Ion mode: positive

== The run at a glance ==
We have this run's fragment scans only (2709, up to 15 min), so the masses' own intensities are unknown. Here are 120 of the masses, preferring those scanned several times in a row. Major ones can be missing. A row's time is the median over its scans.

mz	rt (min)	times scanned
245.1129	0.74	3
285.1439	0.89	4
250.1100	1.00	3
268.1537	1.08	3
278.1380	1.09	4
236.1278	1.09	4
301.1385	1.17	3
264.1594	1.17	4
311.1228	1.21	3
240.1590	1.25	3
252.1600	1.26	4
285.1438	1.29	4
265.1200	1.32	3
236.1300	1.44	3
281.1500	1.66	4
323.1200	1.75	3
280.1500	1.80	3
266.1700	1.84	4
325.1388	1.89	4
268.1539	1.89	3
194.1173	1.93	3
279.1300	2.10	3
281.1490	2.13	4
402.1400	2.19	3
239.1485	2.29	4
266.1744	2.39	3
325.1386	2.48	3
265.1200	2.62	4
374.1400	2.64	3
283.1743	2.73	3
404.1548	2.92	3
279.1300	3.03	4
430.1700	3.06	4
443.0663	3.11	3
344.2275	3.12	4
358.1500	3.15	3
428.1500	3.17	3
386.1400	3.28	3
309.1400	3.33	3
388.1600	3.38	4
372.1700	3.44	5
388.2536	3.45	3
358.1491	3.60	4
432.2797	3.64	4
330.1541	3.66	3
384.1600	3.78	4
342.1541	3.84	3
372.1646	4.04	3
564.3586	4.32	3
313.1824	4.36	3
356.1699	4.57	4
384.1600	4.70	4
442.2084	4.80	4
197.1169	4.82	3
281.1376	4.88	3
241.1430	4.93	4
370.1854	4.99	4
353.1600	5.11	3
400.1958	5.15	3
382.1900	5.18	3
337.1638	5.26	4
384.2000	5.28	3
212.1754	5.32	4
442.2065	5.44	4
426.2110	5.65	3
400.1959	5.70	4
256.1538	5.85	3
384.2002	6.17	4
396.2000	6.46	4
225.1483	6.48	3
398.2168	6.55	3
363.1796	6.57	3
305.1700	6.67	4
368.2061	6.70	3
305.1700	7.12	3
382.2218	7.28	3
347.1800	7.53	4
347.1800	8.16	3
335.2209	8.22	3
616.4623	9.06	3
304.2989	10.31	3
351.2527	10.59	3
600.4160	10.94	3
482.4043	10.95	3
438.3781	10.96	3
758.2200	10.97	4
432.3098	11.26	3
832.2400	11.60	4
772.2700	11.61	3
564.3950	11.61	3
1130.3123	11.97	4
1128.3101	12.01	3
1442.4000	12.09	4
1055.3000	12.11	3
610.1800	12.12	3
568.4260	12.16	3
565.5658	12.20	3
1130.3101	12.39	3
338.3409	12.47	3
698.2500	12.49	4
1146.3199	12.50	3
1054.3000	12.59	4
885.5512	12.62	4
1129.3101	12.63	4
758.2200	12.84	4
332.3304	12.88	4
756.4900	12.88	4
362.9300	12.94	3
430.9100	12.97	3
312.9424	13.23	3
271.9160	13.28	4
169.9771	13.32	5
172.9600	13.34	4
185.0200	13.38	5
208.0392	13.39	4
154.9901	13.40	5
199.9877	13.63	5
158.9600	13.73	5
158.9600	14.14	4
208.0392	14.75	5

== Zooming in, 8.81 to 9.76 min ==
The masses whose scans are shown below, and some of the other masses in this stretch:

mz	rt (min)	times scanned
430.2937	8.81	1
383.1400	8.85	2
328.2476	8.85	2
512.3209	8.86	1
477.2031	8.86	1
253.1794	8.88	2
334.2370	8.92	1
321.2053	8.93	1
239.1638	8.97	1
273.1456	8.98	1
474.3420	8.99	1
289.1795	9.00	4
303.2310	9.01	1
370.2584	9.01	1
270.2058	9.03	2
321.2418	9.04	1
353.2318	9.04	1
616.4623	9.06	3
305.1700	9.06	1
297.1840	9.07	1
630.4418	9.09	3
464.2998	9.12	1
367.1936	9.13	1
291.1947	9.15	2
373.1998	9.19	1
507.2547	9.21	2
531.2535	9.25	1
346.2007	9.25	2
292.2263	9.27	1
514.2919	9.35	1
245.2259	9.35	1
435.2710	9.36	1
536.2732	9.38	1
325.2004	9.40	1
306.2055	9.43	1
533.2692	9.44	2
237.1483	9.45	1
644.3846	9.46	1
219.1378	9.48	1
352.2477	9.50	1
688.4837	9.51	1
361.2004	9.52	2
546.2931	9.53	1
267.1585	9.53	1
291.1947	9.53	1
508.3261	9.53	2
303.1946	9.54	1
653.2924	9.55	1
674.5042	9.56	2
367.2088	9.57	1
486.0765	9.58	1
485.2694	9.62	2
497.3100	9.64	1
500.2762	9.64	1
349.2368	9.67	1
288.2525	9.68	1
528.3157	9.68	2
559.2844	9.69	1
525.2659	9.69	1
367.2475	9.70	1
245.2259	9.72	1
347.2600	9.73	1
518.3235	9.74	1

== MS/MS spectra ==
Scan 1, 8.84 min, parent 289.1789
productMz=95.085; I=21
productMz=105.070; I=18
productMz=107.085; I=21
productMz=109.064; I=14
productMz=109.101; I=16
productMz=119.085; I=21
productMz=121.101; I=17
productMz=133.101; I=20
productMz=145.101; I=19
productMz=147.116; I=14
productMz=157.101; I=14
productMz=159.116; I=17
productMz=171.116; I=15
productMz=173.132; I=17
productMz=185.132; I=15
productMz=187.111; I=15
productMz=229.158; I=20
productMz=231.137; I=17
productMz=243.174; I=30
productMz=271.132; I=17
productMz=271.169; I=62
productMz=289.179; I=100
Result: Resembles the [M+H-2H2O]+ spectrum of a known compound (CC1CCC2(CO)C(C(=O)O)=CCCC2C1(C)CCC(CO)CCO, m/z 319.2268); the precursor differs by -C2H6. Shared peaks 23, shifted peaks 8. Ion formula C18H25O3+. The link is tentative.
Peak formulas, by exact mass: m/z 289.179 C18H25O3+ precursor | m/z 271.169 C18H23O2+ (H2O lost) | m/z 243.174 C17H23O+ (CH2O2 lost) | m/z 185.132 C14H17+ | m/z 173.132 C13H17+ | m/z 171.116 C13H15+ | m/z 159.116 C12H15+ | m/z 157.101 C12H13+ | m/z 147.116 C11H15+ | m/z 119.085 C9H11+ | m/z 109.101 C8H13+ | m/z 107.085 C8H11+ | m/z 105.070 C8H9+ | m/z 95.085 C7H11+

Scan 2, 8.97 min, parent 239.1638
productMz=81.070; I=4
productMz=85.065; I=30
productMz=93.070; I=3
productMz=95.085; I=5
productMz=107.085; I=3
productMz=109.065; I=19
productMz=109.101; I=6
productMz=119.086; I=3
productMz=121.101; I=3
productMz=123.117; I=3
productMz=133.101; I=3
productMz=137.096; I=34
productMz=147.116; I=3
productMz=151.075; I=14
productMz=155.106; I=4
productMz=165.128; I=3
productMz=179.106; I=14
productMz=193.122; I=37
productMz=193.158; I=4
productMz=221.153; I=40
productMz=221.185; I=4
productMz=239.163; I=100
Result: C14H23O3+; most likely C14H22O3 as [M+H]+. No structure assigned.
Peak formulas, by exact mass: m/z 239.163 C14H23O3+ precursor | m/z 221.153 C14H21O2+ (H2O lost) | m/z 193.158 C13H21O+ (CH2O2 lost) | m/z 193.122 C12H17O2+ (C2H6O lost) | m/z 179.106 C11H15O2+ (C3H8O lost) | m/z 165.128 C11H17O+ (C3H6O2 lost) | m/z 155.106 C9H15O2+ (C5H8O lost) | m/z 151.075 C9H11O2+ (C5H12O lost) | m/z 147.116 C11H15+ (C3H8O3 lost) | m/z 137.096 C9H13O+ | m/z 123.117 C9H15+ | m/z 119.086 C9H11+ | m/z 109.101 C8H13+ | m/z 109.065 C7H9O+ | m/z 107.085 C8H11+ | m/z 95.085 C7H11+ | m/z 93.070 C7H9+ | m/z 85.065 C5H9O+ | m/z 81.070 C6H9+

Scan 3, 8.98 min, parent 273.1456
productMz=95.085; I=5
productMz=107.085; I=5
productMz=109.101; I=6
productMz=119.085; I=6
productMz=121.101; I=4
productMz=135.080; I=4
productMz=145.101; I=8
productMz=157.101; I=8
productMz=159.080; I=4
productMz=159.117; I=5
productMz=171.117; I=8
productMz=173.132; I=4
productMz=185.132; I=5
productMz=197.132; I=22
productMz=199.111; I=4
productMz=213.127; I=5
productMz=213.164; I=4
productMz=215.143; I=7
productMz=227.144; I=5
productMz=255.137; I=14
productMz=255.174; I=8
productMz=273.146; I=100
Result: Low-mass fragments fit 173.132 C13H17+, 159.117 C12H15+, 135.080 C9H11O+, 119.085 C9H11+, 109.101 C8H13+, 107.085 C8H11+, 95.085 C7H11+.

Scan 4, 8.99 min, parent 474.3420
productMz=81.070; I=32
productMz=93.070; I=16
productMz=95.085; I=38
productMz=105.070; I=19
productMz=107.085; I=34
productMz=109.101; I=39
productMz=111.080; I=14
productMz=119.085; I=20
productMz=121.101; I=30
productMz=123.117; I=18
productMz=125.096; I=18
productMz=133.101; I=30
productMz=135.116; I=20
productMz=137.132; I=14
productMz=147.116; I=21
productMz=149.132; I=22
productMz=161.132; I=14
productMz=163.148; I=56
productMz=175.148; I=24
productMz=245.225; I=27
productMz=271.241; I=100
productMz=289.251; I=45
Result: C25H48NO7+; most likely C25H44O7 as [M+NH4]+. No structure assigned.
Peak formulas, by exact mass: m/z 245.225 C18H29+ | m/z 175.148 C13H19+ | m/z 163.148 C12H19+ | m/z 161.132 C12H17+ | m/z 149.132 C11H17+ | m/z 147.116 C11H15+ | m/z 137.132 C10H17+ | m/z 135.116 C10H15+ | m/z 125.096 C8H13O+ | m/z 123.117 C9H15+ | m/z 119.085 C9H11+ | m/z 111.080 C7H11O+ | m/z 109.101 C8H13+ | m/z 107.085 C8H11+ | m/z 105.070 C8H9+ | m/z 95.085 C7H11+ | m/z 93.070 C7H9+ | m/z 81.070 C6H9+

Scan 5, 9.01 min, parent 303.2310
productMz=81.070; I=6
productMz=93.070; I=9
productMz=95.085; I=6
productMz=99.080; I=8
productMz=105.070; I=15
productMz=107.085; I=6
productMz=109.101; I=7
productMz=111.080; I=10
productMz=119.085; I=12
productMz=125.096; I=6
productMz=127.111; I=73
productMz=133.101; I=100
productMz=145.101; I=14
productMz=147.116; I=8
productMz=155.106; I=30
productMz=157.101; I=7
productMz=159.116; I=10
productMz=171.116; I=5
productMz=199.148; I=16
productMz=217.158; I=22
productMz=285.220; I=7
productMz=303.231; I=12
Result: Composition C20H31O2+; not identified further.
Peak formulas, by exact mass: m/z 303.231 C20H31O2+ precursor | m/z 285.220 C20H29O+ (H2O lost) | m/z 217.158 C15H21O+ (C5H10O lost) | m/z 199.148 C15H19+ | m/z 171.116 C13H15+ | m/z 159.116 C12H15+ | m/z 157.101 C12H13+ | m/z 155.106 C9H15O2+ | m/z 147.116 C11H15+ | m/z 127.111 C8H15O+ | m/z 125.096 C8H13O+ | m/z 119.085 C9H11+ | m/z 111.080 C7H11O+ | m/z 109.101 C8H13+ | m/z 107.085 C8H11+ | m/z 105.070 C8H9+ | m/z 99.080 C6H11O+ | m/z 95.085 C7H11+ | m/z 93.070 C7H9+ | m/z 81.070 C6H9+

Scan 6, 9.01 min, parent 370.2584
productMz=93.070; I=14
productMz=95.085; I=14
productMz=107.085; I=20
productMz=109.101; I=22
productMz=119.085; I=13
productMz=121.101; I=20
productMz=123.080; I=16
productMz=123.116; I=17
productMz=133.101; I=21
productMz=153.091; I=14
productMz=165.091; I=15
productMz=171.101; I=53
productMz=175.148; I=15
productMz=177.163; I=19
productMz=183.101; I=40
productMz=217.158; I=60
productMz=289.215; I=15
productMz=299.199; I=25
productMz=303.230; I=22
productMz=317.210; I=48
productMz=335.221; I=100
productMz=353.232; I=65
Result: C20H36NO5+; most likely C20H32O5 as [M+NH4]+. No structure assigned.
Peak formulas, by exact mass: m/z 353.232 C20H33O5+ (NH3 lost) | m/z 335.221 C20H31O4+ (H2O + NH3 lost) | m/z 317.210 C20H29O3+ (2 H2O + NH3 lost) | m/z 299.199 C20H27O2+ | m/z 289.215 C19H29O2+ | m/z 183.101 C10H15O3+ | m/z 177.163 C13H21+ | m/z 175.148 C13H19+ | m/z 171.101 C9H15O3+ | m/z 165.091 C10H13O2+ | m/z 153.091 C9H13O2+ | m/z 123.116 C9H15+ | m/z 123.080 C8H11O+ | m/z 119.085 C9H11+ | m/z 109.101 C8H13+ | m/z 107.085 C8H11+ | m/z 95.085 C7H11+ | m/z 93.070 C7H9+

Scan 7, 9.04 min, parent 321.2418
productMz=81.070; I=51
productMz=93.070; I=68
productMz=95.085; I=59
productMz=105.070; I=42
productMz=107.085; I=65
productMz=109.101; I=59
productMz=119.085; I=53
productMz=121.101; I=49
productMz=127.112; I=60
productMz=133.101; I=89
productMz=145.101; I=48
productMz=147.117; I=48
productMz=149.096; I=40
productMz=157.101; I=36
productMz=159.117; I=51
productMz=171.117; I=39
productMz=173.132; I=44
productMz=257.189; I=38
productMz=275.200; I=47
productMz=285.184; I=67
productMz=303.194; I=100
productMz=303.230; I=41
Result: C20H33O3+; most likely C20H32O3 as [M+H]+. No structure assigned.
Peak formulas, by exact mass: m/z 303.230 C20H31O2+ (H2O lost) | m/z 275.200 C18H27O2+ (C2H6O lost) | m/z 257.189 C18H25O+ | m/z 173.132 C13H17+ | m/z 171.117 C13H15+ | m/z 159.117 C12H15+ | m/z 157.101 C12H13+ | m/z 149.096 C10H13O+ | m/z 147.117 C11H15+ | m/z 127.112 C8H15O+ | m/z 119.085 C9H11+ | m/z 109.101 C8H13+ | m/z 107.085 C8H11+ | m/z 105.070 C8H9+ | m/z 95.085 C7H11+ | m/z 93.070 C7H9+ | m/z 81.070 C6H9+

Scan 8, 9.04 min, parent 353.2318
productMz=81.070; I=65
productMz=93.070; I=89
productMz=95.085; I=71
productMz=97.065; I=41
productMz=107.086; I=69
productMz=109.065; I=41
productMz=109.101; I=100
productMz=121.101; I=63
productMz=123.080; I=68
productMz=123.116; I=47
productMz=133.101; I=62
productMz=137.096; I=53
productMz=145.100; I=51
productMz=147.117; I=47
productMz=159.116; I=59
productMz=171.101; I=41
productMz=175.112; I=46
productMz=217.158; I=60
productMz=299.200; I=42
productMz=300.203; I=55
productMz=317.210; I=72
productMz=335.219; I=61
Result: Elutes with scan 6, and the two masses fit one molecule, C20H32O5, as [M+NH4]+ there and [M+H]+ here. That would make the ion C20H33O5+.
Peak formulas, by exact mass: m/z 317.210 C20H29O3+ (2 H2O lost) | m/z 299.200 C20H27O2+ (3 H2O lost) | m/z 217.158 C15H21O+ | m/z 175.112 C12H15O+ | m/z 171.101 C9H15O3+ | m/z 159.116 C12H15+ | m/z 147.117 C11H15+ | m/z 137.096 C9H13O+ | m/z 123.116 C9H15+ | m/z 123.080 C8H11O+ | m/z 109.101 C8H13+ | m/z 109.065 C7H9O+ | m/z 107.086 C8H11+ | m/z 97.065 C6H9O+ | m/z 95.085 C7H11+ | m/z 93.070 C7H9+ | m/z 81.070 C6H9+

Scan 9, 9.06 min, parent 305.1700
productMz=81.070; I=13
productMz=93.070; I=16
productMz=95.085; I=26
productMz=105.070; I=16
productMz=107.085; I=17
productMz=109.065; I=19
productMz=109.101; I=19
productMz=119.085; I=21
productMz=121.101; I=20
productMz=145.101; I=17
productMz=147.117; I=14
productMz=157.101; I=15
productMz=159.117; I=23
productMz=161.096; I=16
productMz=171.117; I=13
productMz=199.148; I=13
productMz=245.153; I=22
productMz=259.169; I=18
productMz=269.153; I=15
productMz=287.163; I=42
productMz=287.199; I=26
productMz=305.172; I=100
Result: Low-mass fragments fit 147.117 C11H15+, 109.101 C8H13+, 109.065 C7H9O+, 107.085 C8H11+, 105.070 C8H9+, 95.085 C7H11+, 93.070 C7H9+, 81.070 C6H9+.

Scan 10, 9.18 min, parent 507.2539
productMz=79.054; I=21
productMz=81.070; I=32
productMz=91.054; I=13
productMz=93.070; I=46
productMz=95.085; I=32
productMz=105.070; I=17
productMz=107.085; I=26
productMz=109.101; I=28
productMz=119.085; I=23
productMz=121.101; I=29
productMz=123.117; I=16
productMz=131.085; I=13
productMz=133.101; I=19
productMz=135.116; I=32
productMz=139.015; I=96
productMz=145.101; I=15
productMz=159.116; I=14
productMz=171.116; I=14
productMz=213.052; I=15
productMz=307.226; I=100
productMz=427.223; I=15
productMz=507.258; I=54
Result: Best ion formula, uncertain: C25H40NaO9+. Another ion of the same compound would help confirm this.
Peak formulas, by exact mass: m/z 507.258 C25H40NaO9+ precursor | m/z 307.226 C19H31O3+ | m/z 213.052 C11H10NaO3+ | m/z 171.116 C13H15+ | m/z 159.116 C12H15+ | m/z 135.116 C10H15+ | m/z 131.085 C10H11+ | m/z 123.117 C9H15+ | m/z 119.085 C9H11+ | m/z 109.101 C8H13+ | m/z 107.085 C8H11+ | m/z 105.070 C8H9+ | m/z 95.085 C7H11+ | m/z 93.070 C7H9+ | m/z 91.054 C7H7+ | m/z 81.070 C6H9+ | m/z 79.054 C6H7+

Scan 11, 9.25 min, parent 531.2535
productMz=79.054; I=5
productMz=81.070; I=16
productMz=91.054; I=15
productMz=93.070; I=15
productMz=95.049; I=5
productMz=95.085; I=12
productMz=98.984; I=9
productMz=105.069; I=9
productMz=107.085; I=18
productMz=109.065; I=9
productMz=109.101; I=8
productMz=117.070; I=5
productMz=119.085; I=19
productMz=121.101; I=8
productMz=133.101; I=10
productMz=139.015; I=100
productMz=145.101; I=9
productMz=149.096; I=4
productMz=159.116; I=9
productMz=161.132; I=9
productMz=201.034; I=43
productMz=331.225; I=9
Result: Low-mass fragments fit 161.132 C12H17+, 159.116 C12H15+, 119.085 C9H11+, 117.070 C9H9+, 109.101 C8H13+, 109.065 C7H9O+, 107.085 C8H11+, 105.069 C8H9+, 95.085 C7H11+, 93.070 C7H9+, 91.054 C7H7+, 81.070 C6H9+. Ranked ion formulas (unconfirmed): C26H44O7PS+, score 0.14.

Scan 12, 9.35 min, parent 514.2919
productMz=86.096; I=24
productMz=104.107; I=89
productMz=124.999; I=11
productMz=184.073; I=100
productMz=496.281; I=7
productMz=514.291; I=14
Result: lysophosphatidylcholine; LPC 18:5; C26H44NO7P; [M+H]+.
Peak formulas, by exact mass: m/z 514.291 C26H45NO7P+ precursor | m/z 496.281 C26H43NO6P+ (H2O lost) | m/z 184.073 C5H15NO4P+ | m/z 124.999 C2H6O4P+ | m/z 104.107 C5H14NO+ | m/z 86.096 C5H12N+

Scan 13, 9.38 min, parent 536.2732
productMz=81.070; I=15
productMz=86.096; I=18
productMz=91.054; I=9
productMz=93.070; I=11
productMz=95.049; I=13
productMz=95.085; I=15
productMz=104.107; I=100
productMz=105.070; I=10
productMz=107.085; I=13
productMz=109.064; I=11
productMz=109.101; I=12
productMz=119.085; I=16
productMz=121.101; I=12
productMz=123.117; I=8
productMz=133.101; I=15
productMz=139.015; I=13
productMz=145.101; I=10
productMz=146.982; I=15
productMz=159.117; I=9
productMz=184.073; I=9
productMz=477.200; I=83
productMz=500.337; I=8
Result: Appears at about the same time as scan 12, and together they fit one molecule, C26H44NO7P, as [M+H]+ there and [M+Na]+ here. From this scan alone: Neutral losses: C3H9N to 477.200. Low-mass fragments fit 159.117 C12H15+, 123.117 C9H15+, 119.085 C9H11+, 109.101 C8H13+, 109.064 C7H9O+, 107.085 C8H11+, 105.070 C8H9+, 104.107 C5H14NO+, 95.085 C7H11+, 95.049 C6H7O+, 93.070 C7H9+, 91.054 C7H7+, 86.096 C5H12N+, 81.070 C6H9+. Ranked ion formulas (unconfirmed): C26H44NNaO7P+, score 0.08.

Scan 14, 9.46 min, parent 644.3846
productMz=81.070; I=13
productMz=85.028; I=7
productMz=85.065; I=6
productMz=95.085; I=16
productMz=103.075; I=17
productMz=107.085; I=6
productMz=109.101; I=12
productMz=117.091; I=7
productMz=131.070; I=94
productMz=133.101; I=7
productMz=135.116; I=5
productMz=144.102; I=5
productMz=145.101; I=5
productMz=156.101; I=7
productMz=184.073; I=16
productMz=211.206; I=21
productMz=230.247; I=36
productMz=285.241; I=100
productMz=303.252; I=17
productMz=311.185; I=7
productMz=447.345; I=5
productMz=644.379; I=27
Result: Composition C29H58NO14+; not identified further. Class: Glycerolipids. A better scan would help confirm this.
Peak formulas, by exact mass: m/z 644.379 C29H58NO14+ precursor | m/z 447.345 C28H47O4+ | m/z 311.185 C17H27O5+ | m/z 303.252 C17H35O4+ | m/z 285.241 C17H33O3+ | m/z 230.247 C14H32NO+ | m/z 211.206 C14H27O+ | m/z 156.101 C8H14NO2+ | m/z 135.116 C10H15+ | m/z 131.070 C6H11O3+ | m/z 117.091 C6H13O2+ | m/z 109.101 C8H13+ | m/z 107.085 C8H11+ | m/z 103.075 C5H11O2+ | m/z 95.085 C7H11+ | m/z 85.065 C5H9O+ | m/z 85.028 C4H5O2+ | m/z 81.070 C6H9+

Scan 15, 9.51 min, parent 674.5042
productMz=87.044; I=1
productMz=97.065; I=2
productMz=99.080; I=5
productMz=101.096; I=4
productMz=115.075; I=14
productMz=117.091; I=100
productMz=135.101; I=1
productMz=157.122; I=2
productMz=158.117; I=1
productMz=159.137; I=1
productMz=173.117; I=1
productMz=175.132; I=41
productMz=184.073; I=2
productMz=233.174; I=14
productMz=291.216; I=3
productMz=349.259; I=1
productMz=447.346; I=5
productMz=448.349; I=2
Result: [M+NH4]+ of C33H68O12, probably PPG (11), CC(O)COC(C)COC(C)COC(C)COC(C)COC(C)COC(C)COC(C)COC(C)COC(C)COC(C)CO.
Peak formulas, by exact mass: m/z 233.174 C12H25O4+ | m/z 175.132 C9H19O3+ | m/z 117.091 C6H13O2+ | m/z 115.075 C6H11O2+ | m/z 101.096 C6H13O+ | m/z 99.080 C6H11O+
Ranked candidates for C33H68O12 [M+NH4]+: PPG (11), CC(O)COC(C)COC(C)COC(C)COC(C)COC(C)COC(C)COC(C)COC(C)COC(C)COC(C)CO: 71% | other: 29%

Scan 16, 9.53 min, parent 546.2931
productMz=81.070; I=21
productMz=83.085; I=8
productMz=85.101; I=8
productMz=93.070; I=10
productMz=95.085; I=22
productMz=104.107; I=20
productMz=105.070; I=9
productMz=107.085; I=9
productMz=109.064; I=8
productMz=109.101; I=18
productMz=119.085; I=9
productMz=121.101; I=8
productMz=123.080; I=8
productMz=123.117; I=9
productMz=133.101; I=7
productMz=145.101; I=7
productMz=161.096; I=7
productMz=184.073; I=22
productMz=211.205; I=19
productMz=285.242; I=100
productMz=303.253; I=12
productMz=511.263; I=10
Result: A weak lead: SQMG 14:0, C23H44O11S, [M+NH4]+.
Peak formulas, by exact mass: m/z 303.253 C17H35O4+ | m/z 285.242 C17H33O3+ | m/z 211.205 C14H27O+ | m/z 161.096 C11H13O+ | m/z 123.117 C9H15+ | m/z 123.080 C8H11O+ | m/z 119.085 C9H11+ | m/z 109.101 C8H13+ | m/z 109.064 C7H9O+ | m/z 107.085 C8H11+ | m/z 105.070 C8H9+ | m/z 95.085 C7H11+ | m/z 93.070 C7H9+ | m/z 85.101 C6H13+ | m/z 83.085 C6H11+ | m/z 81.070 C6H9+

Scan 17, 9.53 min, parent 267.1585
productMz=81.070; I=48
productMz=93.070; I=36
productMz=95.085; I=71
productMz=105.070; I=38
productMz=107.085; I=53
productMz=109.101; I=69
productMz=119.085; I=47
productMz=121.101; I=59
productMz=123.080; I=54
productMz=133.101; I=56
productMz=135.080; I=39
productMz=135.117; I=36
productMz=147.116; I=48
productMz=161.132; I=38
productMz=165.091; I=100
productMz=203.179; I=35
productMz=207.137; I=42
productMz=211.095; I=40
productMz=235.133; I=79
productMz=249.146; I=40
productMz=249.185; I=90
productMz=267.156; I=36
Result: C15H23O4+; most likely C15H22O4 as [M+H]+. No structure assigned.
Peak formulas, by exact mass: m/z 267.156 C15H23O4+ precursor | m/z 235.133 C14H19O3+ (CH4O lost) | m/z 211.095 C11H15O4+ (C4H8 lost) | m/z 207.137 C13H19O2+ (C2H4O2 lost) | m/z 165.091 C10H13O2+ | m/z 161.132 C12H17+ | m/z 147.116 C11H15+ | m/z 135.117 C10H15+ | m/z 135.080 C9H11O+ | m/z 123.080 C8H11O+ | m/z 119.085 C9H11+ | m/z 109.101 C8H13+ | m/z 107.085 C8H11+ | m/z 105.070 C8H9+ | m/z 95.085 C7H11+ | m/z 93.070 C7H9+ | m/z 81.070 C6H9+

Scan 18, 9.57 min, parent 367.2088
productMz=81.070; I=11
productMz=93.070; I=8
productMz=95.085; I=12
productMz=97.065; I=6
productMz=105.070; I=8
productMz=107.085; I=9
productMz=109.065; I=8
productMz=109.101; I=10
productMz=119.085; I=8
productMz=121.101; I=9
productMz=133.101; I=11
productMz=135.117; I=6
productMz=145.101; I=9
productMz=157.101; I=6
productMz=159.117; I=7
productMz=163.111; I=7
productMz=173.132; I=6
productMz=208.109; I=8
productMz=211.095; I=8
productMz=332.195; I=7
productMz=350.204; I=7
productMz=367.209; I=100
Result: C18H32NaO6+; most likely C18H32O6 as [M+Na]+. No structure assigned. Another ion of the same compound would help confirm this.
Peak formulas, by exact mass: m/z 367.209 C18H32NaO6+ precursor | m/z 173.132 C13H17+ | m/z 163.111 C11H15O+ | m/z 159.117 C12H15+ | m/z 157.101 C12H13+ | m/z 135.117 C10H15+ | m/z 119.085 C9H11+ | m/z 109.101 C8H13+ | m/z 109.065 C7H9O+ | m/z 107.085 C8H11+ | m/z 105.070 C8H9+ | m/z 97.065 C6H9O+ | m/z 95.085 C7H11+ | m/z 93.070 C7H9+ | m/z 81.070 C6H9+

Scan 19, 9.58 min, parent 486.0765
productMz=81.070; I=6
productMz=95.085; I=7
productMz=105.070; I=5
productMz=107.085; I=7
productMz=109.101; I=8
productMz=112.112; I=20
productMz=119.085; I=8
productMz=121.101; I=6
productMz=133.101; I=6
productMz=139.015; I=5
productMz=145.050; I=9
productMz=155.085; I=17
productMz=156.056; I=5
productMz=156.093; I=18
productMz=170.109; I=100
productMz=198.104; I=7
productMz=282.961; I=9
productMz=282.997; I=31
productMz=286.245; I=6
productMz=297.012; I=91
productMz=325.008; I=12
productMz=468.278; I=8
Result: Neutral losses: C8H13NO5 to 282.997. Low-mass fragments fit 155.085 C12H11+, 119.085 C9H11+, 112.112 C7H14N+, 109.101 C8H13+, 107.085 C8H11+, 105.070 C8H9+, 95.085 C7H11+, 81.070 C6H9+. Ranked ion formulas (unconfirmed): C17H22NNaO12P+, score 0.11.

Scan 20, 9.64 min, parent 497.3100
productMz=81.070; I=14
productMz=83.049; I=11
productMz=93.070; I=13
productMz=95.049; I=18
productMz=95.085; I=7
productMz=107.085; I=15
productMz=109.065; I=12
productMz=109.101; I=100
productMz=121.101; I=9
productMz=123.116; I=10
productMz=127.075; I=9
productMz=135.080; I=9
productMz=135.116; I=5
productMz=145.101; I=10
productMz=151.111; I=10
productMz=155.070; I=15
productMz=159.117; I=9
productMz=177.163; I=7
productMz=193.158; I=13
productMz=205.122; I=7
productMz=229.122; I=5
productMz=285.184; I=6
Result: C27H45O8+; most likely C27H44O8 as [M+H]+. No structure assigned.
Peak formulas, by exact mass: m/z 229.122 C15H17O2+ | m/z 205.122 C13H17O2+ | m/z 193.158 C13H21O+ | m/z 177.163 C13H21+ | m/z 159.117 C12H15+ | m/z 155.070 C8H11O3+ | m/z 151.111 C10H15O+ | m/z 135.116 C10H15+ | m/z 135.080 C9H11O+ | m/z 127.075 C7H11O2+ | m/z 123.116 C9H15+ | m/z 109.101 C8H13+ | m/z 109.065 C7H9O+ | m/z 107.085 C8H11+ | m/z 95.085 C7H11+ | m/z 95.049 C6H7O+ | m/z 93.070 C7H9+ | m/z 83.049 C5H7O+ | m/z 81.070 C6H9+

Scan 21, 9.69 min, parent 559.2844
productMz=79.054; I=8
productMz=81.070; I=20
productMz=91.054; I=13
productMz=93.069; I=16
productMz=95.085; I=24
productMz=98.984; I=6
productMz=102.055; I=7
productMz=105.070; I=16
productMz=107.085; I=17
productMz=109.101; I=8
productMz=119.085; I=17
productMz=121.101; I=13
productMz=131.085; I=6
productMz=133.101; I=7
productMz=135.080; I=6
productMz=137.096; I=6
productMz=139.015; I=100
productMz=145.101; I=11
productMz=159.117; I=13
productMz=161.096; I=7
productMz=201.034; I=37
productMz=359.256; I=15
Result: Best ion formula, uncertain: C28H48O7PS+.
Peak formulas, by exact mass: m/z 359.256 C23H35O3+ | m/z 201.034 C5H14O4PS+ | m/z 161.096 C11H13O+ | m/z 159.117 C12H15+ | m/z 139.015 C3H8O4P+ | m/z 137.096 C9H13O+ | m/z 135.080 C9H11O+ | m/z 131.085 C10H11+ | m/z 119.085 C9H11+ | m/z 109.101 C8H13+ | m/z 107.085 C8H11+ | m/z 105.070 C8H9+ | m/z 98.984 H4O4P+ | m/z 95.085 C7H11+ | m/z 93.069 C7H9+ | m/z 91.054 C7H7+ | m/z 81.070 C6H9+ | m/z 79.054 C6H7+

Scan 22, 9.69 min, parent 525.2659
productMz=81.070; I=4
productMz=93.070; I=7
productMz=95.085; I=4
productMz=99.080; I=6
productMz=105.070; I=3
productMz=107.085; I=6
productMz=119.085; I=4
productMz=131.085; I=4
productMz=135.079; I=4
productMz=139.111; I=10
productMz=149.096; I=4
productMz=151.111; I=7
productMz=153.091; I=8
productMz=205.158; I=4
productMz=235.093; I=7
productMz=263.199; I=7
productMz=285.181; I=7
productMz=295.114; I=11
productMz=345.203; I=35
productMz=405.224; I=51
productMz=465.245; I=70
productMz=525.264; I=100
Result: Best ion formula, uncertain: C25H42NaO10+.
Peak formulas, by exact mass: m/z 525.264 C25H42NaO10+ precursor | m/z 465.245 C23H38NaO8+ (C2H4O2 lost) | m/z 405.224 C21H34NaO6+ | m/z 345.203 C19H30NaO4+ | m/z 295.114 C13H20NaO6+ | m/z 285.181 C17H26NaO2+ | m/z 263.199 C17H27O2+ | m/z 235.093 C11H16NaO4+ | m/z 205.158 C14H21O+ | m/z 153.091 C9H13O2+ | m/z 151.111 C10H15O+ | m/z 149.096 C10H13O+ | m/z 139.111 C9H15O+ | m/z 135.079 C9H11O+ | m/z 131.085 C10H11+ | m/z 119.085 C9H11+ | m/z 107.085 C8H11+ | m/z 105.070 C8H9+ | m/z 99.080 C6H11O+ | m/z 95.085 C7H11+ | m/z 93.070 C7H9+ | m/z 81.070 C6H9+

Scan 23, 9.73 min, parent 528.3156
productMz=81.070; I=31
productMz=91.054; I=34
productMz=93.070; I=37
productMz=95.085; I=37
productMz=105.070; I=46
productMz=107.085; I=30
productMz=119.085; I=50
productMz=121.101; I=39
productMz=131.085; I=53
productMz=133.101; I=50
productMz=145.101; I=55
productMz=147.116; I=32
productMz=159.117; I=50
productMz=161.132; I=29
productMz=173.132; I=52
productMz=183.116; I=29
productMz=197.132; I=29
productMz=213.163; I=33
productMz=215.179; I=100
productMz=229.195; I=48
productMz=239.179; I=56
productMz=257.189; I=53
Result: Best ion formula, uncertain: C27H46NO9+.
Peak formulas, by exact mass: m/z 257.189 C18H25O+ | m/z 239.179 C18H23+ | m/z 229.195 C17H25+ | m/z 215.179 C16H23+ | m/z 213.163 C16H21+ | m/z 197.132 C15H17+ | m/z 183.116 C14H15+ | m/z 173.132 C13H17+ | m/z 161.132 C12H17+ | m/z 159.117 C12H15+ | m/z 147.116 C11H15+ | m/z 131.085 C10H11+ | m/z 119.085 C9H11+ | m/z 107.085 C8H11+ | m/z 105.070 C8H9+ | m/z 95.085 C7H11+ | m/z 93.070 C7H9+ | m/z 91.054 C7H7+ | m/z 81.070 C6H9+

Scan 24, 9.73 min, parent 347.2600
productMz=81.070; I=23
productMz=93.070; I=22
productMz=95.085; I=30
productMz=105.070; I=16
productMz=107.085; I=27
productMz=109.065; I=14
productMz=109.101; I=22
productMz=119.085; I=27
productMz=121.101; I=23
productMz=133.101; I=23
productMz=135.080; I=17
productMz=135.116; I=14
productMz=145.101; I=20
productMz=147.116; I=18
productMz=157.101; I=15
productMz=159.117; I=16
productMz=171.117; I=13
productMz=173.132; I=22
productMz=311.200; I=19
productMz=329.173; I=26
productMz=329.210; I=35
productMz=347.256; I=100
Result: Low-mass fragments fit 171.117 C13H15+, 147.116 C11H15+, 135.116 C10H15+, 135.080 C9H11O+, 119.085 C9H11+, 109.101 C8H13+, 109.065 C7H9O+, 107.085 C8H11+, 105.070 C8H9+, 95.085 C7H11+, 93.070 C7H9+, 81.070 C6H9+.

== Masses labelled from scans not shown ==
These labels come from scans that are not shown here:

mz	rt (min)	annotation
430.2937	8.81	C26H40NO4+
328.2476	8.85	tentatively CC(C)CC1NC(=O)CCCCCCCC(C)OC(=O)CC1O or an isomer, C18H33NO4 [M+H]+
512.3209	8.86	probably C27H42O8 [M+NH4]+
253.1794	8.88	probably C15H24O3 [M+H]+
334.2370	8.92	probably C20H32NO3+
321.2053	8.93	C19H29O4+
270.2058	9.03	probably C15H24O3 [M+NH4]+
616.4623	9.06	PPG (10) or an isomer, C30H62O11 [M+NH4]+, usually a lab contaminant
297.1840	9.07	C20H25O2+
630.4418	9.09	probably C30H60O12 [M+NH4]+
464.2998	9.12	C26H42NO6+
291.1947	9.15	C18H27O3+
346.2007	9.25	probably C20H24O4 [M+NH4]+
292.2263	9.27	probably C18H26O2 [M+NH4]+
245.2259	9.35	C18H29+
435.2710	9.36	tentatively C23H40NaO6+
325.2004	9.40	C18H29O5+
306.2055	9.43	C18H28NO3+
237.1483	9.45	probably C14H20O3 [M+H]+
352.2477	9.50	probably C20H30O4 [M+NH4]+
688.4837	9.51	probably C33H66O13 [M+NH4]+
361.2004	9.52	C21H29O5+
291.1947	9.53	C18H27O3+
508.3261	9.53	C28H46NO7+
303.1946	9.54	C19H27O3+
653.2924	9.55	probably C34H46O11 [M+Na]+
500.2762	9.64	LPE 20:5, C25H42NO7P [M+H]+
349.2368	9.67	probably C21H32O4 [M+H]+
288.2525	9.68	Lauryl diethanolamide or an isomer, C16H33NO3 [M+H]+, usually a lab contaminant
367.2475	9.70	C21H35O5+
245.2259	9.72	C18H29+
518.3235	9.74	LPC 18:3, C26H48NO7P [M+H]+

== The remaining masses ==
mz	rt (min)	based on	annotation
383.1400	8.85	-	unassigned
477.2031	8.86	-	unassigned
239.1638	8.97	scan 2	probably C14H22O3 [M+H]+
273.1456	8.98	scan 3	unassigned
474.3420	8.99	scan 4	probably C25H44O7 [M+NH4]+
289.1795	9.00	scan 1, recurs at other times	C18H25O3+ (perhaps background, or a peak's tail)
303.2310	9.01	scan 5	C20H31O2+
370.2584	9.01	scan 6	probably C20H32O5 [M+NH4]+
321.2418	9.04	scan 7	probably C20H32O3 [M+H]+
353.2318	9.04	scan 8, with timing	probably [M+H]+ of the molecule that gives 370.2584 (C20H32O5)
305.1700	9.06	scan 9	unassigned
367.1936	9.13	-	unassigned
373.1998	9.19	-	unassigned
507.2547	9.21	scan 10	tentatively C25H40NaO9+
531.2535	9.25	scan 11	unassigned
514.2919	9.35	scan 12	LPC 18:5, C26H44NO7P [M+H]+
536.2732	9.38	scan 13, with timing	probably [M+Na]+ of the molecule that gives 514.2919 (LPC 18:5)
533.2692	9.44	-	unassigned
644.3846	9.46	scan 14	probably C29H58NO14+
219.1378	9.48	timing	probably [M+H-H2O]+ of the molecule that gives 237.1483 (C14H20O3)
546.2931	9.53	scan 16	tentatively SQMG 14:0, C23H44O11S [M+NH4]+
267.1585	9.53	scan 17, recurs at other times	probably C15H22O4 [M+H]+ (perhaps background, or a peak's tail)
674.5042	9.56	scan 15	likely PPG (11), C33H68O12 [M+NH4]+, usually a lab contaminant
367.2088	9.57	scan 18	probably C18H32O6 [M+Na]+
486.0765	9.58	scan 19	unassigned
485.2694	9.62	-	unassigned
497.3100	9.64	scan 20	probably C27H44O8 [M+H]+
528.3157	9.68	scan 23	tentatively C27H46NO9+
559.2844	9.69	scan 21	tentatively C28H48O7PS+
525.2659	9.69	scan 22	tentatively C25H42NaO10+
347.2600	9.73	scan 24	unassigned

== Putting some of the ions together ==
- At 9.01 min, 2 masses probably come from one molecule, C20H32O5: 370.2584 [M+NH4]+ and 353.2318 [M+H]+.
- At 9.35 min, 2 masses probably come from one molecule, LPC 18:5 (C26H44NO7P): 514.2919 [M+H]+ and 536.2732 [M+Na]+.
- At 9.45 min, 2 masses probably come from one molecule, C14H20O3: 237.1483 [M+H]+ and 219.1378 [M+H-H2O]+.